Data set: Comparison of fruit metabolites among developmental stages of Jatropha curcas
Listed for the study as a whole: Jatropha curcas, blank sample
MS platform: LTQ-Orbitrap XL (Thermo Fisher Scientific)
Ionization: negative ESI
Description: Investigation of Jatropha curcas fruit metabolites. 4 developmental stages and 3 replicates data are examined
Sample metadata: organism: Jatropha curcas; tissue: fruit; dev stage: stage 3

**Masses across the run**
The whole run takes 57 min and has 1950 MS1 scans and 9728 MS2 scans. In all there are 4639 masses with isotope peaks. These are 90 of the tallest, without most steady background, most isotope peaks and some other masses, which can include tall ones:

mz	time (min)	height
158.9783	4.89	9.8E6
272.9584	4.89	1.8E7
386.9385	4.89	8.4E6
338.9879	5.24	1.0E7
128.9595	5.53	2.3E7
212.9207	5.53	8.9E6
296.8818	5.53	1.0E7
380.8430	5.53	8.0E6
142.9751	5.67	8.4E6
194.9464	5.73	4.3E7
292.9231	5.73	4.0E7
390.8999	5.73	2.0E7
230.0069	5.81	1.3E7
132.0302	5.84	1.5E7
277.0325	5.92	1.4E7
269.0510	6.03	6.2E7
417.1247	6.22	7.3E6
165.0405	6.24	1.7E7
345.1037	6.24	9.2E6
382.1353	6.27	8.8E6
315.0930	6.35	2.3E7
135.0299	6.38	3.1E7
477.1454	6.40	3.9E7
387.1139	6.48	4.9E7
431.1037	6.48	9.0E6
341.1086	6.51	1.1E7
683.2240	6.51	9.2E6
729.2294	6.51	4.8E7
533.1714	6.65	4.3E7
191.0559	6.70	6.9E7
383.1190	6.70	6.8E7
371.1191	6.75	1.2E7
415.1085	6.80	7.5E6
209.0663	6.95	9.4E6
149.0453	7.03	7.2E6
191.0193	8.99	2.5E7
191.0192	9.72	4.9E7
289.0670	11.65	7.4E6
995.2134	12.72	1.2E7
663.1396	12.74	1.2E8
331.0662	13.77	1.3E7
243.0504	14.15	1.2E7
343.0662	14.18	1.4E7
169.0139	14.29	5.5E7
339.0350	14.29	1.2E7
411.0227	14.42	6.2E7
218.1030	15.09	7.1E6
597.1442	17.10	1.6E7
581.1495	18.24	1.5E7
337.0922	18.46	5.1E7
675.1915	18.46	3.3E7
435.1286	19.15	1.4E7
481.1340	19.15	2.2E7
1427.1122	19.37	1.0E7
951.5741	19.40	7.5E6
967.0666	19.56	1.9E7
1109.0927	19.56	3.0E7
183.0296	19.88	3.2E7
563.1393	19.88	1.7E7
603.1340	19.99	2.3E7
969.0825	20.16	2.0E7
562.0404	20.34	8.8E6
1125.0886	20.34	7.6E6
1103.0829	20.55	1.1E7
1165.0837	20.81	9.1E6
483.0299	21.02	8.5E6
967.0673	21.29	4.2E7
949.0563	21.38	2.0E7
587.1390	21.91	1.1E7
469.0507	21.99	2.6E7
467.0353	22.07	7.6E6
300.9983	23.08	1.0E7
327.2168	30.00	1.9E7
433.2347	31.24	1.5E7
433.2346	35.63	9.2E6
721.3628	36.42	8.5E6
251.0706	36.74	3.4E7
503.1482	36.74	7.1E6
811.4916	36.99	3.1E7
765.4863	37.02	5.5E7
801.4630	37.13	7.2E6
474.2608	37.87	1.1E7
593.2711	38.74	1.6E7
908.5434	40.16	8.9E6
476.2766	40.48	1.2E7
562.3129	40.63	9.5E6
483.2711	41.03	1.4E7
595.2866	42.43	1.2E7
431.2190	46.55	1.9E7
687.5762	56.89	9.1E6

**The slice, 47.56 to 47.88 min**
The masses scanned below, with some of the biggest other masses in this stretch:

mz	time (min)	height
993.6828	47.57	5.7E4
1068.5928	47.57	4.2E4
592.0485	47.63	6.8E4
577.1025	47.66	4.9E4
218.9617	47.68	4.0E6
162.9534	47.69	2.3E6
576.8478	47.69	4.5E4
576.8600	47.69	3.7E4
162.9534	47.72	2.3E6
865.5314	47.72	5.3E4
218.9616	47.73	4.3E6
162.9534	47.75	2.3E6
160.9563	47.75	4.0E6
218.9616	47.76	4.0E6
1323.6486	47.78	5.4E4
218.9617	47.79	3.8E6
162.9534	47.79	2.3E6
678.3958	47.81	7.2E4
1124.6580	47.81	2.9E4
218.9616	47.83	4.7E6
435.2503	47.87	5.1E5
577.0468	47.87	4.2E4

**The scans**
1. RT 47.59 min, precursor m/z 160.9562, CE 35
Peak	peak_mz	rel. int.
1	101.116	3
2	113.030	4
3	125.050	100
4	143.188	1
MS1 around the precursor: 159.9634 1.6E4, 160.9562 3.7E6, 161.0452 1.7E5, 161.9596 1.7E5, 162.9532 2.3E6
Best ion formula, uncertain: C6H3Cl2O-. May be an in-source fragment. Much of the strong signal is not assigned to this ion.

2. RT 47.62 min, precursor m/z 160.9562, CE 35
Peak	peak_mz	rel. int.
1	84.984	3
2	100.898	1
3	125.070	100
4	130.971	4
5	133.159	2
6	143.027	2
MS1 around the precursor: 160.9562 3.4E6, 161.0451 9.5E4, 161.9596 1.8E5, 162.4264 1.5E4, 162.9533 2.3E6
Best ion formula, uncertain: C6H3Cl2O-. May be an in-source fragment. Much of the strong signal is not assigned to this ion.

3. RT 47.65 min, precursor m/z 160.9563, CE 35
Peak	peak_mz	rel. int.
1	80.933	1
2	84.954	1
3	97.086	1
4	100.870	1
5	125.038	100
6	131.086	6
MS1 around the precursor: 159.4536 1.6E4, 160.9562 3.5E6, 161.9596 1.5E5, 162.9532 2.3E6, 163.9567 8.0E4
Best ion formula, uncertain: C6H3Cl2O-. May be an in-source fragment. Much of the strong signal is not assigned to this ion.

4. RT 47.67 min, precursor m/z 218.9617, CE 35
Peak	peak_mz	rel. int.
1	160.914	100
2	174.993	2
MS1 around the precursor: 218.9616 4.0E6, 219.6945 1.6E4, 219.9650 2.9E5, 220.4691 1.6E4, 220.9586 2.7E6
Best ion formula, uncertain: C8H5Cl2O3-. This scan alone may not settle the call. Much of the strong signal is not assigned to this ion.

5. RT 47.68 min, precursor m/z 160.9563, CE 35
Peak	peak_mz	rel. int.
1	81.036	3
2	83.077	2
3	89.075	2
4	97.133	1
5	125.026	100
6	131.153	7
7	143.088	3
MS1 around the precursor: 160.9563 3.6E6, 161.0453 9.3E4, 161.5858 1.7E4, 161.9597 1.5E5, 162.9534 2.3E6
Best ion formula, uncertain: C6H3Cl2O-. May be an in-source fragment. Much of the strong signal is not assigned to this ion.

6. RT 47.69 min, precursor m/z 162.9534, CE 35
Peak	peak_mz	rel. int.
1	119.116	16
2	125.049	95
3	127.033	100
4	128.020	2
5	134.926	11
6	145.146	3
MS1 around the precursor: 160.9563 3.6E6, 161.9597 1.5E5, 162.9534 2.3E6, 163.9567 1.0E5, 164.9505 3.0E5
Reads as inorganic or metal-containing ion. This scan alone may not settle the call.

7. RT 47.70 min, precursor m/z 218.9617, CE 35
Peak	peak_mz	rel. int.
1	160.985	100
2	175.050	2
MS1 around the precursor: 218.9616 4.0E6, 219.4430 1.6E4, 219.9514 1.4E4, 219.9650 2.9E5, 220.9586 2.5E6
Best ion formula, uncertain: C8H5Cl2O3-. This scan alone may not settle the call. Much of the strong signal is not assigned to this ion.

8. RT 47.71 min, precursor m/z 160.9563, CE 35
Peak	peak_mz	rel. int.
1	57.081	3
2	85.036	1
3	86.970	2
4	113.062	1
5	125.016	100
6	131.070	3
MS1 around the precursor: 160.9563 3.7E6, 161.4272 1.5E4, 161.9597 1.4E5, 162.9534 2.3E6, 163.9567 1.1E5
Best ion formula, uncertain: C6H3Cl2O-. May be an in-source fragment. Much of the strong signal is not assigned to this ion.

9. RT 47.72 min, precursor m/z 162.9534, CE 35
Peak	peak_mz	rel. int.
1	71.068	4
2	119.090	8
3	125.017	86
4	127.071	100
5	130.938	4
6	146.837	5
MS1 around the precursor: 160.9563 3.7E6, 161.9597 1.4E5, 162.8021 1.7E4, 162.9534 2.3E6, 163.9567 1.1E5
Reads as inorganic or metal-containing ion. This scan alone may not settle the call.

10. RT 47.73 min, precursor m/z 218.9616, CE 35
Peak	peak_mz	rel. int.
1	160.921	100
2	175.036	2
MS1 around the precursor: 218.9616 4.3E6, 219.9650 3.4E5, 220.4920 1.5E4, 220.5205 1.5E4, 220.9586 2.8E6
Ion formula C8H5Cl2O3-; adduct and structure open. This scan alone may not settle the call. Much of the strong signal is not assigned to this ion.

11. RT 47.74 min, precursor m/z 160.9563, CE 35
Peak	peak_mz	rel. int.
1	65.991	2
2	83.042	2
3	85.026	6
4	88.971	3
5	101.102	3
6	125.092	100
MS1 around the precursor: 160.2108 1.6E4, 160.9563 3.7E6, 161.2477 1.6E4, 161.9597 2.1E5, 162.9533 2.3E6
Best ion formula, uncertain: C6H3Cl2O-. May be an in-source fragment. Much of the strong signal is not assigned to this ion.

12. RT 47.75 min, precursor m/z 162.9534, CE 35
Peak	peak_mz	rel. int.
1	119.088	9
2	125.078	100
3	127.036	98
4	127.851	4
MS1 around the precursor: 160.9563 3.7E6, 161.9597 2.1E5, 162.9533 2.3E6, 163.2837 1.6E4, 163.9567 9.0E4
Reads as inorganic or metal-containing ion. This scan alone may not settle the call.

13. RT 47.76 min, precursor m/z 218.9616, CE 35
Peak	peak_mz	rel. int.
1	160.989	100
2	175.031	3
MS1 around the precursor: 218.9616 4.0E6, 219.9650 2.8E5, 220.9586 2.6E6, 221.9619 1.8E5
Best ion formula, uncertain: C8H5Cl2O3-. This scan alone may not settle the call. Much of the strong signal is not assigned to this ion.

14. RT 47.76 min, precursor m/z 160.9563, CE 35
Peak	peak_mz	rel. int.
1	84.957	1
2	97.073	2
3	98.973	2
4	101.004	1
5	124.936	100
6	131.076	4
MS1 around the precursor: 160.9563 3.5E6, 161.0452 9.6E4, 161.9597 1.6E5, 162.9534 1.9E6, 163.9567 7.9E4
Best ion formula, uncertain: C6H3Cl2O-. May be an in-source fragment.

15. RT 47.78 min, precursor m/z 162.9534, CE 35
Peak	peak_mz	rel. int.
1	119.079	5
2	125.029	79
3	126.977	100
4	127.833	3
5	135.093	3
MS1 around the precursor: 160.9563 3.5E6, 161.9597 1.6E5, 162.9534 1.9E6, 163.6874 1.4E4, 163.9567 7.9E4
Reads as inorganic or metal-containing ion. This scan alone may not settle the call.

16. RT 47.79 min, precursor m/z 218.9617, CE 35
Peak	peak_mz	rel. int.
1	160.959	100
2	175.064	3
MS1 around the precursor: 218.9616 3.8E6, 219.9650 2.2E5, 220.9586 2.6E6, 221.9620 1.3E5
Ion formula C8H5Cl2O3-; adduct and structure open. Much of the strong signal is not assigned to this ion.

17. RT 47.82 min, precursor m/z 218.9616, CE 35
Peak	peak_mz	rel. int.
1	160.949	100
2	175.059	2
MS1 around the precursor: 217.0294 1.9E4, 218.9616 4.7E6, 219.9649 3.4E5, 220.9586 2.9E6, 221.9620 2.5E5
Ion formula C8H5Cl2O3-; adduct and structure open. This scan alone may not settle the call. Much of the strong signal is not assigned to this ion.

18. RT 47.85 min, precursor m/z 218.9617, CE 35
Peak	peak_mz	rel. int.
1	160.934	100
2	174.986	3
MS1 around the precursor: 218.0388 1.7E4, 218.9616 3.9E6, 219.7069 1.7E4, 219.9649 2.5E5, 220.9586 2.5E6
Ion formula C8H5Cl2O3-; adduct and structure open. This scan alone may not settle the call. Much of the strong signal is not assigned to this ion.

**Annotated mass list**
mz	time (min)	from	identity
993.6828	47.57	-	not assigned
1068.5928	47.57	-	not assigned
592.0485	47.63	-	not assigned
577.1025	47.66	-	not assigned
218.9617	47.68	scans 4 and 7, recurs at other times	tentatively C8H5Cl2O3- (the spectrum may be mixed) (perhaps background, or a peak's tail)
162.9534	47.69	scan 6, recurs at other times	probably an inorganic or metal-containing ion (perhaps background, or a peak's tail)
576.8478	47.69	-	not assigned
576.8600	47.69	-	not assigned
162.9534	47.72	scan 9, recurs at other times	probably an inorganic or metal-containing ion (perhaps background, or a peak's tail)
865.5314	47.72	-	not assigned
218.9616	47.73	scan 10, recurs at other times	probably C8H5Cl2O3- (the spectrum may be mixed) (perhaps background, or a peak's tail)
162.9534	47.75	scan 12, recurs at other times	probably an inorganic or metal-containing ion (perhaps background, or a peak's tail)
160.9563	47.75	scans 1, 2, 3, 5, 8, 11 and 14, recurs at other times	tentatively C6H3Cl2O- (the spectrum may be mixed) (perhaps background, or a peak's tail)
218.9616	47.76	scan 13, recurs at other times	tentatively C8H5Cl2O3- (the spectrum may be mixed) (perhaps background, or a peak's tail)
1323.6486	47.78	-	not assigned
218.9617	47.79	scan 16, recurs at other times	probably C8H5Cl2O3- (the spectrum may be mixed) (perhaps background, or a peak's tail)
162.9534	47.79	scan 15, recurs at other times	probably an inorganic or metal-containing ion (perhaps background, or a peak's tail)
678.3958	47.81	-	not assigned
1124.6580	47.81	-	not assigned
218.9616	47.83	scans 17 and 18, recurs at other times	probably C8H5Cl2O3- (the spectrum may be mixed) (perhaps background, or a peak's tail)
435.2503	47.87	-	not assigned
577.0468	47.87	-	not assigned